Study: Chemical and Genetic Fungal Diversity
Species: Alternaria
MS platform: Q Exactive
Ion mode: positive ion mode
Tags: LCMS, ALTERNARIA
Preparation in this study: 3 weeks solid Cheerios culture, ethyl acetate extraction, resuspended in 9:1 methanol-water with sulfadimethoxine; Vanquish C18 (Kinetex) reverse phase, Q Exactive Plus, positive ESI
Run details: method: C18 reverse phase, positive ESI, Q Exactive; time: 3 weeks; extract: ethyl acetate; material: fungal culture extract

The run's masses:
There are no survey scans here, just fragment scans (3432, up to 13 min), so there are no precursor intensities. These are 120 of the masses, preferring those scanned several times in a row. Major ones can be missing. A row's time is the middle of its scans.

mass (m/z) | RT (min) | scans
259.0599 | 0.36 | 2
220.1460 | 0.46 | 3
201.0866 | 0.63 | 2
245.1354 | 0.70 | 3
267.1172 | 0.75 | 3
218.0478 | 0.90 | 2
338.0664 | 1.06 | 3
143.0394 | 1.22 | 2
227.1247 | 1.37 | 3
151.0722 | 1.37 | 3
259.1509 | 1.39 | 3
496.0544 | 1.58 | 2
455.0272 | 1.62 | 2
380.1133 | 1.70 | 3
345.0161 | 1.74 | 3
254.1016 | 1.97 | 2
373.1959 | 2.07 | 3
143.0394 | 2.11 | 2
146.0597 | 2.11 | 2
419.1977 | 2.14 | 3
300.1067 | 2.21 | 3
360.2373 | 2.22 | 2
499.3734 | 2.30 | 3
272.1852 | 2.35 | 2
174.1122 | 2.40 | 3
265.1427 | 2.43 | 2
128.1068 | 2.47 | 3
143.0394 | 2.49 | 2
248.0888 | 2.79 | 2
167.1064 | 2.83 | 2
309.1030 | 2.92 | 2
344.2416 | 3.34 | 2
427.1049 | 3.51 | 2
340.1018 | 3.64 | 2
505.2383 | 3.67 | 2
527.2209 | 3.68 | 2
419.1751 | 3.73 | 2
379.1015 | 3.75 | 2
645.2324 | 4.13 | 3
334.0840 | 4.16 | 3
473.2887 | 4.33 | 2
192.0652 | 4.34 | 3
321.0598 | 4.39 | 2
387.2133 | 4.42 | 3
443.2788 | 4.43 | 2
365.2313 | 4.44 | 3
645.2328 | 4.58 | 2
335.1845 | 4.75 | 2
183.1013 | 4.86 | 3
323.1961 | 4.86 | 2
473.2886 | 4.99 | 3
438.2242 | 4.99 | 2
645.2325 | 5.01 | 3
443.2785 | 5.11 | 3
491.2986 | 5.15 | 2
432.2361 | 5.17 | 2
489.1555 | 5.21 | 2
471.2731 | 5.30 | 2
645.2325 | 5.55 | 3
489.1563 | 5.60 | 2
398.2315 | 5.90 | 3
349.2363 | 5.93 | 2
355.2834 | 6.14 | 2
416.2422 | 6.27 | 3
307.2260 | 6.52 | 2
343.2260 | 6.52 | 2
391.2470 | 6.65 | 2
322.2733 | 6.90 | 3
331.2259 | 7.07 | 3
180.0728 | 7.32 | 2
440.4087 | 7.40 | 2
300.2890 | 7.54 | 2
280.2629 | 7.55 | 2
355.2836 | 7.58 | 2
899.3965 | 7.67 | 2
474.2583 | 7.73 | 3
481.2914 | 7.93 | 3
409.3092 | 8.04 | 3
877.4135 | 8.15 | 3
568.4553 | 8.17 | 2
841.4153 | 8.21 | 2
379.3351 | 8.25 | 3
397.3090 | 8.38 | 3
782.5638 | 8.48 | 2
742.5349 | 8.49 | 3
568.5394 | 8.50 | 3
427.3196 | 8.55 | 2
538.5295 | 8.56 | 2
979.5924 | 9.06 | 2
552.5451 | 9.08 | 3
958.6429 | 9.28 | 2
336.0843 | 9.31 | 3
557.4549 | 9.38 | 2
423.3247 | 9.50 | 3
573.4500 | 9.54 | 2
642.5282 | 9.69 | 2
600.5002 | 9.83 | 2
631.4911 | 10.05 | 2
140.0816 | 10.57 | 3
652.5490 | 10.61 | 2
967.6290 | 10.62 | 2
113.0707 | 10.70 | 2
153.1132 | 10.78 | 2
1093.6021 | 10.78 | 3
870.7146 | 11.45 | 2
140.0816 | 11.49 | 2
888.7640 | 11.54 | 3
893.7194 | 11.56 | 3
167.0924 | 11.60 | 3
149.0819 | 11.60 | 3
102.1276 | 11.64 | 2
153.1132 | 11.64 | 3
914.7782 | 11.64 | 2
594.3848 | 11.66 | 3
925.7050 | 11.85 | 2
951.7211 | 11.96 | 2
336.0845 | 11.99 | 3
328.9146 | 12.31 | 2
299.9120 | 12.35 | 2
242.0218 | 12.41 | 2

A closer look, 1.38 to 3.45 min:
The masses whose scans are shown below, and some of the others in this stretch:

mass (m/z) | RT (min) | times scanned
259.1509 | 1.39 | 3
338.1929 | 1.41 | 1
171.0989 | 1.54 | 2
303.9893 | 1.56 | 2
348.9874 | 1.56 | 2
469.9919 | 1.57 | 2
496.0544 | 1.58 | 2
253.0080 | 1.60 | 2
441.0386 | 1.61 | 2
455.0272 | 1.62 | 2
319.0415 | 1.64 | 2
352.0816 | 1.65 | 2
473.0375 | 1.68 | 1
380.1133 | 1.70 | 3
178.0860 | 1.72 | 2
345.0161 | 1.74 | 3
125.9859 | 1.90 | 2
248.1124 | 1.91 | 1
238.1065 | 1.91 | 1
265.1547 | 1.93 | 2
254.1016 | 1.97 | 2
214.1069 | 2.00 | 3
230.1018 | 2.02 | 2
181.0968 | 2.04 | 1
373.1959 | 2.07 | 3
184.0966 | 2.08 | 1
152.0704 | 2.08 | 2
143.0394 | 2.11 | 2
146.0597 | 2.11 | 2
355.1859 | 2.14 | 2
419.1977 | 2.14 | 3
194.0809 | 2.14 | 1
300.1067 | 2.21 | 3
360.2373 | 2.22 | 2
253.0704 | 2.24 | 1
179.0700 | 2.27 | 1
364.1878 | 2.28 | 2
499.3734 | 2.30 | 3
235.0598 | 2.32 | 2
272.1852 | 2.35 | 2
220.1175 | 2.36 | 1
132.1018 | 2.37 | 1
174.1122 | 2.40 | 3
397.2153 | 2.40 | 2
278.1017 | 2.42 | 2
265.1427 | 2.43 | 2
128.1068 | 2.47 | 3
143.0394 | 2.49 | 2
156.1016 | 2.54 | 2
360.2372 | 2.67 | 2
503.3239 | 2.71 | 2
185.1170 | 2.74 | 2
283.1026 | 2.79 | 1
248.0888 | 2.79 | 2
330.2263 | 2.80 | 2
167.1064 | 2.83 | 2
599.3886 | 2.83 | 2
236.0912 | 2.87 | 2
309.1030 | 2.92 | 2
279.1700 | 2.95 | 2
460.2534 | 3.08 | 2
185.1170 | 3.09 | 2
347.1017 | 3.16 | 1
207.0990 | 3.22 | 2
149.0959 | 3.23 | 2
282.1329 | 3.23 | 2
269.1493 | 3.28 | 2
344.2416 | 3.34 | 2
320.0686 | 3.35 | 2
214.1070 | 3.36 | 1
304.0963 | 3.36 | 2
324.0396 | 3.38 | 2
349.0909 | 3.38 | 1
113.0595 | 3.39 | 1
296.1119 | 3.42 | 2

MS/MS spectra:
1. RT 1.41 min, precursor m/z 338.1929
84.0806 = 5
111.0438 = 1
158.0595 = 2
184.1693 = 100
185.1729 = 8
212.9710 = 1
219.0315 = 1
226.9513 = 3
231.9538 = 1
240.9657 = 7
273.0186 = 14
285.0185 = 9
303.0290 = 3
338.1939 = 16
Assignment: Likely formula C16H29NO5 ([M+Na]+, ion C16H29NNaO5+). This ion alone may not settle the call.
Peak formulas, by exact mass:
- 84.0806: C5H10N+
- 184.1693: C11H22NO+ (C5H7NaO4 lost)
- 338.1939: C16H29NNaO5+ (precursor)

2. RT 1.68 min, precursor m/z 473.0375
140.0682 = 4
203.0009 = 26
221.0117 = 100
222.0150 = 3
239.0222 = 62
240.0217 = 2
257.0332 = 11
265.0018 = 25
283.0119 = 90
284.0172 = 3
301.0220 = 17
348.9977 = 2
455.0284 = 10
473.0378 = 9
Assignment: The ion is best explained as C18H8F3N8O3S+.
Peak formulas, by exact mass:
- 221.0117: C8H5N4O2S+
- 473.0378: C18H8F3N8O3S+ (precursor)

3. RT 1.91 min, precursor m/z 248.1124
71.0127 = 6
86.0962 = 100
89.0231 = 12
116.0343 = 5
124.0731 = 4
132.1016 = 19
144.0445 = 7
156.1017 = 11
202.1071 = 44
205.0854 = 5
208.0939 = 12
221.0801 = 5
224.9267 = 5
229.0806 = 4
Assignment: Likely formula C10H17NO6 ([M+H]+, ion C10H18NO6+). Likely class: Carboxylic acids and derivatives.
Peak formulas, by exact mass:
- 71.0127: C3H3O2+ (C7H15NO4 lost)
- 86.0962: C5H12N+ (C5H6O6 lost)
- 89.0231: C3H5O3+ (C7H13NO3 lost)
- 116.0343: C4H6NO3+ (C6H12O3 lost)
- 132.1016: C6H14NO2+ (C4H4O4 lost)
- 144.0445: C9H6NO+
- 156.1017: C8H14NO2+ (C2H4O4 lost)
- 202.1071: C9H16NO4+ (CH2O2 lost)

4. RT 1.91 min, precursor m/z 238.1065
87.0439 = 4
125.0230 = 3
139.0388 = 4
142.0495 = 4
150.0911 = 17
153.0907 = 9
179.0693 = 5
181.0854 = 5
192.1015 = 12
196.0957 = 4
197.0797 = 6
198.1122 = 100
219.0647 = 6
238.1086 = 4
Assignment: Composition C12H16NO4+; not identified further. Likely class: Carboxylic acids and derivatives.
Peak formulas, by exact mass:
- 150.0911: C9H12NO+ (C3H4O3 lost)
- 153.0907: C9H13O2+ (C3H3NO2 lost)
- 179.0693: C10H11O3+ (C2H5NO lost)
- 181.0854: C10H13O3+ (C2H3NO lost)
- 192.1015: C11H14NO2+ (CH2O2 lost)
- 197.0797: C10H13O4+ (C2H3N lost)
- 238.1086: C12H16NO4+ (precursor)

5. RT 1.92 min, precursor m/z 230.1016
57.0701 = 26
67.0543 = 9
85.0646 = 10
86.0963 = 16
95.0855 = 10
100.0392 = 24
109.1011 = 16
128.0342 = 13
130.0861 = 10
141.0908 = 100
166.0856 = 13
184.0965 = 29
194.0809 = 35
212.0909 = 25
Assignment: Likely formula C10H15NO5 ([M+H]+, ion C10H16NO5+).
Peak formulas, by exact mass:
- 57.0701: C4H9+ (C6H7NO5 lost)
- 67.0543: C5H7+ (C5H9NO5 lost)
- 85.0646: C5H9O+ (C5H7NO4 lost)
- 86.0963: C5H12N+ (C5H4O5 lost)
- 95.0855: C7H11+ (C3H5NO5 lost)
- 100.0392: C4H6NO2+ (C6H10O3 lost)
- 109.1011: C8H13+ (C2H3NO5 lost)
- 128.0342: C5H6NO3+ (C5H10O2 lost)
- 130.0861: C6H12NO2+ (C4H4O3 lost)
- 141.0908: C8H13O2+ (C2H3NO3 lost)
- 166.0856: C9H12NO2+ (CH2O2 + H2O lost)
- 184.0965: C9H14NO3+ (CH2O2 lost)
- 194.0809: C10H12NO3+ (2 H2O lost)
- 212.0909: C10H14NO4+ (H2O lost)

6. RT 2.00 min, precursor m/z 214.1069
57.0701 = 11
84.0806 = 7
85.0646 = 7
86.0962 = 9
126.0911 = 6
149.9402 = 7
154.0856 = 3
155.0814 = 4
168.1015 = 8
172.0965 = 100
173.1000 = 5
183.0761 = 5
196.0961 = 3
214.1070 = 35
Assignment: Composition C10H16NO4+; not identified further.
Peak formulas, by exact mass:
- 57.0701: C4H9+ (C6H7NO4 lost)
- 84.0806: C5H10N+ (C5H6O4 lost)
- 85.0646: C5H9O+ (C5H7NO3 lost)
- 86.0962: C5H12N+ (C5H4O4 lost)
- 126.0911: C7H12NO+ (C3H4O3 lost)
- 168.1015: C9H14NO2+ (CH2O2 lost)
- 172.0965: C8H14NO3+ (C2H2O lost)
- 214.1070: C10H16NO4+ (precursor)

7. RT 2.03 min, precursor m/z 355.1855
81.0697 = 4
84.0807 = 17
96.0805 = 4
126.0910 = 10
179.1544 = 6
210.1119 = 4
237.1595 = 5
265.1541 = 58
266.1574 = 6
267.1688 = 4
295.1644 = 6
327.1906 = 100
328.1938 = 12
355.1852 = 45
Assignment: Composition C17H27N2O6+; not identified further.
Peak formulas, by exact mass:
- 84.0807: C5H10N+
- 126.0910: C7H12NO+
- 179.1544: C11H19N2+ (C6H8O6 lost)
- 210.1119: C11H16NO3+ (C6H11NO3 lost)
- 237.1595: C13H21N2O2+ (C4H6O4 lost)
- 265.1541: C14H21N2O3+ (C3H6O3 lost)
- 295.1644: C15H23N2O4+ (C2H4O2 lost)
- 327.1906: C16H27N2O5+ (CO lost)
- 355.1852: C17H27N2O6+ (precursor)

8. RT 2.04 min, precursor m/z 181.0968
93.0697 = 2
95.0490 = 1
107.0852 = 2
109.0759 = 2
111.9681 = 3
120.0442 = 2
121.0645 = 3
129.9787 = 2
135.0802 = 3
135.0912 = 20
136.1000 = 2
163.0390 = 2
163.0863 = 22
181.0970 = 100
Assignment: Composition C9H13N2O2+; not identified further.
Peak formulas, by exact mass:
- 93.0697: C7H9+ (C2H4N2O2 lost)
- 95.0490: C6H7O+ (C3H6N2O lost)
- 107.0852: C8H11+ (CH2N2O2 lost)
- 109.0759: C6H9N2+ (C3H4O2 lost)
- 120.0442: C7H6NO+ (C2H7NO lost)
- 121.0645: C8H9O+ (CH4N2O lost)
- 135.0912: C8H11N2+ (CH2O2 lost)
- 163.0863: C9H11N2O+ (H2O lost)
- 181.0970: C9H13N2O2+ (precursor)

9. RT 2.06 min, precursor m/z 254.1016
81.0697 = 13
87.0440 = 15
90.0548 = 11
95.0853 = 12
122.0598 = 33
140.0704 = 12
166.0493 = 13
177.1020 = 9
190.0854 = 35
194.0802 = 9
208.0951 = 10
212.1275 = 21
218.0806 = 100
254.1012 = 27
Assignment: Composition C12H16NO5+; not identified further.
Peak formulas, by exact mass:
- 81.0697: C6H9+ (C6H7NO5 lost)
- 87.0440: C4H7O2+ (C8H9NO3 lost)
- 90.0548: C3H8NO2+ (C9H8O3 lost)
- 95.0853: C7H11+ (C5H5NO5 lost)
- 122.0598: C7H8NO+ (C5H8O4 lost)
- 140.0704: C7H10NO2+ (C5H6O3 lost)
- 166.0493: C8H8NO3+ (C4H8O2 lost)
- 190.0854: C11H12NO2+ (CH2O2 + H2O lost)
- 194.0802: C10H12NO3+ (C2H4O2 lost)
- 218.0806: C12H12NO3+ (2 H2O lost)
- 254.1012: C12H16NO5+ (precursor)

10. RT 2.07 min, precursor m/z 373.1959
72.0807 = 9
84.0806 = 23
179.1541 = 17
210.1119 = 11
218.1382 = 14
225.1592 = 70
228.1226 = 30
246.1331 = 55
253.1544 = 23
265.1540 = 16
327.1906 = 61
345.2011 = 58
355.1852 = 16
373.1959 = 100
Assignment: Composition C17H29N2O7+; not identified further.
Peak formulas, by exact mass:
- 72.0807: C4H10N+
- 84.0806: C5H10N+
- 179.1541: C11H19N2+ (C6H10O7 lost)
- 210.1119: C11H16NO3+ (C6H13NO4 lost)
- 218.1382: C10H20NO4+ (C7H9NO3 lost)
- 225.1592: C12H21N2O2+ (C5H8O5 lost)
- 228.1226: C11H18NO4+ (C6H11NO3 lost)
- 246.1331: C11H20NO5+ (C6H9NO2 lost)
- 253.1544: C13H21N2O3+ (C4H8O4 lost)
- 265.1540: C14H21N2O3+ (C3H8O4 lost)
- 327.1906: C16H27N2O5+ (CH2O2 lost)
- 345.2011: C16H29N2O6+ (CO lost)
- 355.1852: C17H27N2O6+ (H2O lost)
- 373.1959: C17H29N2O7+ (precursor)

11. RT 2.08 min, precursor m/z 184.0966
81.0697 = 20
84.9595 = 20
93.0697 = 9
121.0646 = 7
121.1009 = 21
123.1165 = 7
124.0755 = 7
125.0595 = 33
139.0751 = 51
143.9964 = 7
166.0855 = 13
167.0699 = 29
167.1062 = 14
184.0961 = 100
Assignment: Composition C9H14NO3+; not identified further.
Peak formulas, by exact mass:
- 81.0697: C6H9+ (C3H5NO3 lost)
- 93.0697: C7H9+ (C2H5NO3 lost)
- 121.0646: C8H9O+ (CH5NO2 lost)
- 124.0755: C7H10NO+ (C2H4O2 lost)
- 125.0595: C7H9O2+ (C2H5NO lost)
- 139.0751: C8H11O2+ (CH3NO lost)
- 166.0855: C9H12NO2+ (H2O lost)
- 167.0699: C9H11O3+ (NH3 lost)
- 184.0961: C9H14NO3+ (precursor)

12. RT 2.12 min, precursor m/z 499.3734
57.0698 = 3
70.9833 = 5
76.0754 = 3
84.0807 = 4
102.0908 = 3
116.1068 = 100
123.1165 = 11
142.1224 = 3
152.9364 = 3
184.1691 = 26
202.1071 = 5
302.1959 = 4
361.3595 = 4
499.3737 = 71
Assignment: Likely formula C27H50N2O6 ([M+H]+, ion C27H51N2O6+).
Peak formulas, by exact mass:
- 84.0807: C5H10N+
- 116.1068: C6H14NO+
- 123.1165: C9H15+
- 184.1691: C11H22NO+
- 202.1071: C9H16NO4+
- 302.1959: C15H28NO5+ (C12H23NO lost)
- 499.3737: C27H51N2O6+ (precursor)

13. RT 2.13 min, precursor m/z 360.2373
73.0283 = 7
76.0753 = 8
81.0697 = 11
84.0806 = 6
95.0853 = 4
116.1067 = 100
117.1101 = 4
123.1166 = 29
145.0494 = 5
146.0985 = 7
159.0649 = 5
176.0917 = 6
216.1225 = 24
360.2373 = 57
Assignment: Likely formula C18H33NO6 ([M+H]+, ion C18H34NO6+).
Peak formulas, by exact mass:
- 73.0283: C3H5O2+
- 76.0753: C3H10NO+
- 81.0697: C6H9+
- 84.0806: C5H10N+
- 116.1067: C6H14NO+
- 123.1166: C9H15+
- 145.0494: C6H9O4+
- 159.0649: C7H11O4+
- 176.0917: C7H14NO4+ (C11H20O2 lost)
- 216.1225: C10H18NO4+ (C8H16O2 lost)
- 360.2373: C18H34NO6+ (precursor)

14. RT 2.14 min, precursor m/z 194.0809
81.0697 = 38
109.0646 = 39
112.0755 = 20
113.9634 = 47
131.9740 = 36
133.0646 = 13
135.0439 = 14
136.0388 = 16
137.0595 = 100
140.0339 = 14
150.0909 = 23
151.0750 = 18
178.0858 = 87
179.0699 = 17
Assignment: Composition C10H12NO3+; not identified further.
Peak formulas, by exact mass:
- 81.0697: C6H9+ (C4H3NO3 lost)
- 109.0646: C7H9O+ (C3H3NO2 lost)
- 112.0755: C6H10NO+ (C4H2O2 lost)
- 133.0646: C9H9O+ (CH3NO2 lost)
- 135.0439: C8H7O2+ (C2H5NO lost)
- 136.0388: C7H6NO2+ (C3H6O lost)
- 137.0595: C8H9O2+ (C2H3NO lost)
- 140.0339: C6H6NO3+ (C4H6 lost)
- 150.0909: C9H12NO+ (CO2 lost)
- 151.0750: C9H11O2+ (HNCO lost)

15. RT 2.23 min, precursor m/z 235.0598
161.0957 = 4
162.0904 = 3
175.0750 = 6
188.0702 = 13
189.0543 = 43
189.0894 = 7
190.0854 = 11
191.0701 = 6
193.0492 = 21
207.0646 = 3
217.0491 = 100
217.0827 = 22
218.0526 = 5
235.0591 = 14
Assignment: Likely formula C12H10O5 ([M+H]+, ion C12H11O5+).
Peak formulas, by exact mass:
- 189.0543: C11H9O3+ (CH2O2 lost)
- 191.0701: C11H11O3+ (CO2 lost)
- 193.0492: C10H9O4+ (C2H2O lost)
- 217.0491: C12H9O4+ (H2O lost)
- 235.0591: C12H11O5+ (precursor)
Possible structures for C12H10O5 [M+H]+ (probability):
- Cc1cc(=O)c2c(CC(=O)O)cc(O)cc2o1 0.12
- Anhydrobrazilic Acid, COc1ccc2c(=O)c(CC(=O)O)coc2c1 0.08
- 6-acetyl-5,7-dihydroxy-2-methylchromen-4-one, CC(=O)c1c(O)cc2oc(C)cc(=O)c2c1O 0.04
- none of these 0.76

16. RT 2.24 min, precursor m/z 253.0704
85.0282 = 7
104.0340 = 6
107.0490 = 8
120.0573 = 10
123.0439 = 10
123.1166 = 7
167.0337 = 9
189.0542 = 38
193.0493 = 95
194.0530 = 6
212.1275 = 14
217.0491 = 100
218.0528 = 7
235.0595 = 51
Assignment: Likely formula C12H12O6 ([M+H]+, ion C12H13O6+).
Peak formulas, by exact mass:
- 85.0282: C4H5O2+ (C8H8O4 lost)
- 107.0490: C7H7O+ (C5H6O5 lost)
- 120.0573: C8H8O+•
- 123.0439: C7H7O2+ (C5H6O4 lost)
- 167.0337: C8H7O4+ (C4H6O2 lost)
- 189.0542: C11H9O3+ (CH2O2 + H2O lost)
- 193.0493: C10H9O4+ (C2H4O2 lost)
- 217.0491: C12H9O4+ (2 H2O lost)
- 235.0595: C12H11O5+ (H2O lost)
Possible structures for C12H12O6 [M+H]+ (probability):
- CC1(O)CC(=O)c2c(CC(=O)O)cc(O)cc2O1 (in silico) 0.12
- none of these 0.88

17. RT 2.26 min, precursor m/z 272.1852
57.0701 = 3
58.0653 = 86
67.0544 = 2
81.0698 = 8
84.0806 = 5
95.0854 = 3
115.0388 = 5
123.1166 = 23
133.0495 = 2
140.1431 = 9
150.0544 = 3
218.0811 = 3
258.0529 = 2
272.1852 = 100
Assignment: Likely formula C14H25NO4 ([M+H]+, ion C14H26NO4+). Likely class: Fatty Acyls.
Peak formulas, by exact mass:
- 58.0653: C3H8N+
- 81.0698: C6H9+ (C8H17NO4 lost)
- 84.0806: C5H10N+ (C9H16O4 lost)
- 115.0388: C5H7O3+ (C9H19NO lost)
- 123.1166: C9H15+ (C5H11NO4 lost)
- 140.1431: C9H18N+ (C5H8O4 lost)
- 272.1852: C14H26NO4+ (precursor)
Possible structures for C14H25NO4 [M+H]+ (probability):
- COC(=O)CCC(=O)OC1CC(C)(C)NC(C)(C)C1 0.25
- CC1(C)CC(OC(=O)CCCC(=O)O)CC(C)(C)N1 0.23
- CC(CC(=O)OC1CC(C)(C)NC(C)(C)C1)C(=O)O 0.04
- none of these 0.48

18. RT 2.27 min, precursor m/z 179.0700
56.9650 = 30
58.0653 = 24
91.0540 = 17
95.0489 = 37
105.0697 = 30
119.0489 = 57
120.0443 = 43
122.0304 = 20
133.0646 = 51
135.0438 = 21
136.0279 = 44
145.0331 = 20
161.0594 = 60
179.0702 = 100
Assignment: Composition C10H11O3+; not identified further.
Peak formulas, by exact mass:
- 91.0540: C7H7+ (C3H4O3 lost)
- 95.0489: C6H7O+ (C4H4O2 lost)
- 105.0697: C8H9+ (C2H2O3 lost)
- 119.0489: C8H7O+ (C2H4O2 lost)
- 133.0646: C9H9O+ (CH2O2 lost)
- 135.0438: C8H7O2+ (C2H4O lost)
- 161.0594: C10H9O2+ (H2O lost)
- 179.0702: C10H11O3+ (precursor)

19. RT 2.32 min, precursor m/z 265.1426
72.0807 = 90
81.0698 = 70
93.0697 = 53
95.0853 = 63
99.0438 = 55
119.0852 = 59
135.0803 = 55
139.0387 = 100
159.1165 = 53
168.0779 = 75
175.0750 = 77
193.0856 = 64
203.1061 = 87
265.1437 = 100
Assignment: Likely formula C15H20O4 ([M+H]+, ion C15H21O4+).
Peak formulas, by exact mass:
- 81.0698: C6H9+ (C9H12O4 lost)
- 93.0697: C7H9+ (C8H12O4 lost)
- 95.0853: C7H11+ (C8H10O4 lost)
- 99.0438: C5H7O2+ (C10H14O2 lost)
- 119.0852: C9H11+ (C6H10O4 lost)
- 135.0803: C9H11O+ (C6H10O3 lost)
- 139.0387: C7H7O3+ (C8H14O lost)
- 159.1165: C12H15+ (C3H6O4 lost)
- 168.0779: C9H12O3+•
- 175.0750: C11H11O2+ (C4H10O2 lost)
- 193.0856: C11H13O3+ (C4H8O lost)
- 203.1061: C13H15O2+ (C2H6O2 lost)
- 265.1437: C15H21O4+ (precursor)

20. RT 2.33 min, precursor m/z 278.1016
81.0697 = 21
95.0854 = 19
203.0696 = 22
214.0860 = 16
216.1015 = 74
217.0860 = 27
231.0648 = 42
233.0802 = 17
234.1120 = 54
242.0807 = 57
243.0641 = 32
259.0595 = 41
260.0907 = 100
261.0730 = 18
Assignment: Composition C14H16NO5+; not identified further.
Peak formulas, by exact mass:
- 81.0697: C6H9+ (C8H7NO5 lost)
- 95.0854: C7H11+ (C7H5NO5 lost)
- 203.0696: C12H11O3+ (C2H5NO2 lost)
- 214.0860: C13H12NO2+ (CH2O2 + H2O lost)
- 216.1015: C13H14NO2+ (CH2O3 lost)
- 217.0860: C13H13O3+ (CH3NO2 lost)
- 231.0648: C13H11O4+ (CH5NO lost)
- 233.0802: C13H13O4+ (CH3NO lost)
- 234.1120: C13H16NO3+ (CO2 lost)
- 242.0807: C14H12NO3+ (2 H2O lost)
- 243.0641: C14H11O4+ (H2O + NH3 lost)
- 260.0907: C14H14NO4+ (H2O lost)

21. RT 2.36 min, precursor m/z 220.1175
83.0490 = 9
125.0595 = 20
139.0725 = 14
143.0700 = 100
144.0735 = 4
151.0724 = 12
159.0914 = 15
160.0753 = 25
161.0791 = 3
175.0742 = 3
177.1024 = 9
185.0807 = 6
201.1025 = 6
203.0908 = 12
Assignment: Likely formula C9H14O5 ([M+NH4]+, ion C9H18NO5+).
Peak formulas, by exact mass:
- 83.0490: C5H7O+ (C4H11NO4 lost)
- 125.0595: C7H9O2+
- 143.0700: C7H11O3+ (C2H7NO2 lost)
- 185.0807: C9H13O4+ (H2O + NH3 lost)
- 203.0908: C9H15O5+ (NH3 lost)

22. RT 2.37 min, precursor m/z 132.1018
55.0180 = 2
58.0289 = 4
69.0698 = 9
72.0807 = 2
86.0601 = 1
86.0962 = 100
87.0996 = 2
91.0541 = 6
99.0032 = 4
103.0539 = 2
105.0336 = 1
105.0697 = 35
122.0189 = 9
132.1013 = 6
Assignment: Likely formula C6H13NO2 ([M+H]+, ion C6H14NO2+).
Peak formulas, by exact mass:
- 69.0698: C5H9+ (CH5NO2 lost)
- 86.0962: C5H12N+ (CH2O2 lost)
- 132.1013: C6H14NO2+ (precursor)
Possible structures for C6H13NO2 [M+H]+ (probability):
- Leucine, CC(C)CC(N)C(=O)O 0.15
- Isoleucine, CCC(C)C(N)C(=O)O 0.04
- Norleucine, CCCCC(N)C(=O)O 0.04
- none of these 0.77

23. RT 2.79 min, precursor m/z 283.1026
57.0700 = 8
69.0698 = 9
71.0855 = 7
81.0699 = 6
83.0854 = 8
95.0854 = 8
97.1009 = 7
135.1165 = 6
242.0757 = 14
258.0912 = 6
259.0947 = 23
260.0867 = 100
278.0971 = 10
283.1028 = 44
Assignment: Fragments with one fitting formula: 83.0854 C6H11+, 81.0699 C6H9+, 71.0855 C5H11+, 69.0698 C5H9+, 57.0700 C4H9+. Formula: undetermined. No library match.

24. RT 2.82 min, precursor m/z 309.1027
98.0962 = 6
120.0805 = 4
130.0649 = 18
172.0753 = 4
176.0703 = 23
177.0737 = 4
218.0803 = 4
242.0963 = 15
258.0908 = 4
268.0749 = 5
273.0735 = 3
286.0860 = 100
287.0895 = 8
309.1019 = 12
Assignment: Fragments with one fitting formula: 130.0649 C9H8N+, 98.0962 C6H12N+. Often a marker: 130.0649 (indole methylene); isomers are possible. Formula: undetermined. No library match.

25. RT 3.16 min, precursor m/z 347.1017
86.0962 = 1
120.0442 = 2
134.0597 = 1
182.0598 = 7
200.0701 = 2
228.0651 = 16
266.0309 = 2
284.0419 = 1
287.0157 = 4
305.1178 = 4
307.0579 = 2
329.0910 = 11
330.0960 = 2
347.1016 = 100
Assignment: Composition C20H15N2O4+; not identified further.
Peak formulas, by exact mass:
- 120.0442: C7H6NO+
- 134.0597: C8H8NO+
- 182.0598: C12H8NO+ (C8H7NO3 lost)
- 200.0701: C12H10NO2+ (C8H5NO2 lost)
- 228.0651: C13H10NO3+ (C7H5NO lost)
- 329.0910: C20H13N2O3+ (H2O lost)
- 347.1016: C20H15N2O4+ (precursor)

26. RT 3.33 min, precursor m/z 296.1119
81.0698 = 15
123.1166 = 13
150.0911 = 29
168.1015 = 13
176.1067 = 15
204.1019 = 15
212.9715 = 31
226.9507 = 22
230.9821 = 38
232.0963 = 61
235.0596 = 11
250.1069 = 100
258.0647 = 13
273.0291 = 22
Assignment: Likely formula C14H17NO6 ([M+H]+, ion C14H18NO6+).
Peak formulas, by exact mass:
- 81.0698: C6H9+
- 123.1166: C9H15+ (C5H3NO6 lost)
- 150.0911: C9H12NO+ (C5H6O5 lost)
- 168.1015: C9H14NO2+ (C5H4O4 lost)
- 176.1067: C11H14NO+ (C3H4O5 lost)
- 204.1019: C12H14NO2+ (C2H4O4 lost)
- 232.0963: C13H14NO3+ (CH2O2 + H2O lost)
- 235.0596: C12H11O5+ (C2H7NO lost)
- 250.1069: C13H16NO4+ (CH2O2 lost)

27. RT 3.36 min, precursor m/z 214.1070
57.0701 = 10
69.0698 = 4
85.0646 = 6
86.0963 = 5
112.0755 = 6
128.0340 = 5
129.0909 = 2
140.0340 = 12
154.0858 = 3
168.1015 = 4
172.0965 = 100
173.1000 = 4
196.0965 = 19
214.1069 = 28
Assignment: Likely formula C10H15NO4 ([M+H]+, ion C10H16NO4+).
Peak formulas, by exact mass:
- 57.0701: C4H9+ (C6H7NO4 lost)
- 69.0698: C5H9+ (C5H7NO4 lost)
- 85.0646: C5H9O+ (C5H7NO3 lost)
- 86.0963: C5H12N+ (C5H4O4 lost)
- 112.0755: C6H10NO+ (C4H6O3 lost)
- 128.0340: C5H6NO3+ (C5H10O lost)
- 140.0340: C6H6NO3+ (C4H10O lost)
- 172.0965: C8H14NO3+ (C2H2O lost)
- 196.0965: C10H14NO3+ (H2O lost)
- 214.1069: C10H16NO4+ (precursor)

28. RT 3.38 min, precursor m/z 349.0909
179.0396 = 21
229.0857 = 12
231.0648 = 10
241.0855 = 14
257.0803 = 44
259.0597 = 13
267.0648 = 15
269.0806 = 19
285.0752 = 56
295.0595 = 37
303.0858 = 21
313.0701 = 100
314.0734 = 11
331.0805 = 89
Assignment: Likely formula C17H16O8 ([M+H]+, ion C17H17O8+).
Peak formulas, by exact mass:
- 229.0857: C14H13O3+ (C3H4O5 lost)
- 231.0648: C13H11O4+ (C4H6O4 lost)
- 241.0855: C15H13O3+ (C2H4O5 lost)
- 257.0803: C15H13O4+ (C2H4O4 lost)
- 259.0597: C14H11O5+ (C3H6O3 lost)
- 267.0648: C16H11O4+
- 269.0806: C16H13O4+ (CH4O4 lost)
- 285.0752: C16H13O5+ (CH2O2 + H2O lost)
- 295.0595: C17H11O5+ (3 H2O lost)
- 303.0858: C16H15O6+ (CH2O2 lost)
- 313.0701: C17H13O6+ (2 H2O lost)
- 331.0805: C17H15O7+ (H2O lost)

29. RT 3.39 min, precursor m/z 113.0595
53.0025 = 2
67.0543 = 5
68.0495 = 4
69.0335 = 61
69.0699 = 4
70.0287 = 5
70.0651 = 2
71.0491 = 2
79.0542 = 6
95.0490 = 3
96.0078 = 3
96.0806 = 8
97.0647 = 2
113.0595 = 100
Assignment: Composition C6H9O2+; not identified further. Possibly formed in the source.
Peak formulas, by exact mass:
- 67.0543: C5H7+ (CH2O2 lost)
- 69.0335: C4H5O+ (C2H4O lost)
- 69.0699: C5H9+ (CO2 lost)
- 71.0491: C4H7O+ (C2H2O lost)
- 95.0490: C6H7O+ (H2O lost)
- 113.0595: C6H9O2+ (precursor)

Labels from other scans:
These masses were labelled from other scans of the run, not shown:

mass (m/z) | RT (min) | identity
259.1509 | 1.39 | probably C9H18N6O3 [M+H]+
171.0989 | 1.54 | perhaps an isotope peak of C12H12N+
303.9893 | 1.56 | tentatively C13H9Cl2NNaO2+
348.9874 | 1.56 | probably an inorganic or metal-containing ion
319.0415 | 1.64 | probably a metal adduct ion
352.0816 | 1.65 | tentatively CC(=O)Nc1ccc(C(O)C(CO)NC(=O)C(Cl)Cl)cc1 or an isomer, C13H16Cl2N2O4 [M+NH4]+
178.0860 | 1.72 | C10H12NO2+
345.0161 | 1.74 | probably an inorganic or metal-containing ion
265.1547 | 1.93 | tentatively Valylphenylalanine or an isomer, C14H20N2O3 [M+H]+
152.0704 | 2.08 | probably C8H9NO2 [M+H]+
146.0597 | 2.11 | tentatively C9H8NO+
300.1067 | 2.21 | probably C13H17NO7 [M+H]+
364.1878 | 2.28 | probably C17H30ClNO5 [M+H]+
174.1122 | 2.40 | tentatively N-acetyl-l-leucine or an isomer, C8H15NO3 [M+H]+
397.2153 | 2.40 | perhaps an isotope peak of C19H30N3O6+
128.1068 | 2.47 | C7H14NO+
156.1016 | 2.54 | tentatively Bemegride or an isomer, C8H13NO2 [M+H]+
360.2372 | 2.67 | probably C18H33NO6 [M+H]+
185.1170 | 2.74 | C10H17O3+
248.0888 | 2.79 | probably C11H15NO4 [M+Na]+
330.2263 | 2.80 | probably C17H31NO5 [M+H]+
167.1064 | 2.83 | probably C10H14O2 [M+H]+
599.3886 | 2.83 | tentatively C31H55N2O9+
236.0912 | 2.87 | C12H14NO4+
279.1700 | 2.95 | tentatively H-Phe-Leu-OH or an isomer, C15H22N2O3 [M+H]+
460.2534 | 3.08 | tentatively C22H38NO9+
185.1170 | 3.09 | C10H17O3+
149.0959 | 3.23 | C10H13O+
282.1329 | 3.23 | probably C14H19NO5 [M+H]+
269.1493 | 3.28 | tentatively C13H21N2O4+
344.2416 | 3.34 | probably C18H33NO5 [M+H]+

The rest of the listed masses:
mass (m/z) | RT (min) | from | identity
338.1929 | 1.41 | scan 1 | probably C16H29NO5 [M+Na]+
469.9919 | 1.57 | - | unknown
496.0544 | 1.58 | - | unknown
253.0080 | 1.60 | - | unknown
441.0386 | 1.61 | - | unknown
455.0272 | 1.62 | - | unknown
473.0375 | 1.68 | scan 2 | C18H8F3N8O3S+
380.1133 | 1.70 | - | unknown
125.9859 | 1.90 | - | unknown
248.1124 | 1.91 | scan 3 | probably C10H17NO6 [M+H]+
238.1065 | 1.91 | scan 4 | C12H16NO4+
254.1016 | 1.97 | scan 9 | C12H16NO5+
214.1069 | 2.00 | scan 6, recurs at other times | C10H16NO4+ (perhaps background, or a peak's tail)
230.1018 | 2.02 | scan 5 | probably C10H15NO5 [M+H]+
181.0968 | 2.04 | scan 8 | C9H13N2O2+
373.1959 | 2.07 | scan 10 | C17H29N2O7+
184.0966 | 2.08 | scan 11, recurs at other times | C9H14NO3+ (perhaps background, or a peak's tail)
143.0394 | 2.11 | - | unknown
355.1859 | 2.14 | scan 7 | C17H27N2O6+
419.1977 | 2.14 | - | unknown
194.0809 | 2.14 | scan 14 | C10H12NO3+
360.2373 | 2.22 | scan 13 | probably C18H33NO6 [M+H]+
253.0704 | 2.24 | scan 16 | probably C12H12O6 [M+H]+
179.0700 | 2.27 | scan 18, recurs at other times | C10H11O3+ (perhaps background, or a peak's tail)
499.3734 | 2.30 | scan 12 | probably C27H50N2O6 [M+H]+
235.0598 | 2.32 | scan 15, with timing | probably [M+H-H2O]+ of the molecule that gives 253.0704 (C12H12O6)
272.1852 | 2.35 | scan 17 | probably C14H25NO4 [M+H]+
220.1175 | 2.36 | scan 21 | probably C9H14O5 [M+NH4]+
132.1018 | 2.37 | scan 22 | probably C6H13NO2 [M+H]+
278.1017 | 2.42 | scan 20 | C14H16NO5+
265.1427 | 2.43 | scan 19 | probably C15H20O4 [M+H]+
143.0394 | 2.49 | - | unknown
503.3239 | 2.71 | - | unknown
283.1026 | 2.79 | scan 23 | unknown
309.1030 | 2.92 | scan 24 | unknown
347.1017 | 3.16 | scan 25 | C20H15N2O4+
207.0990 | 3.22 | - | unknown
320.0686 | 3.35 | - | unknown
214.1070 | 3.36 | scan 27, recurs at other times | probably C10H15NO4 [M+H]+ (perhaps background, or a peak's tail)
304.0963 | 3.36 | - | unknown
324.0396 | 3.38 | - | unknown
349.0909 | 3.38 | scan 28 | probably C17H16O8 [M+H]+
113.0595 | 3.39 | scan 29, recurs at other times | C6H9O2+ (perhaps background, or a peak's tail)
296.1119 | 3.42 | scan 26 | probably C14H17NO6 [M+H]+

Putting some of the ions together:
- At 2.24 min, 2 masses probably come from one molecule, C12H12O6: 253.0704 [M+H]+ and 235.0598 [M+H-H2O]+.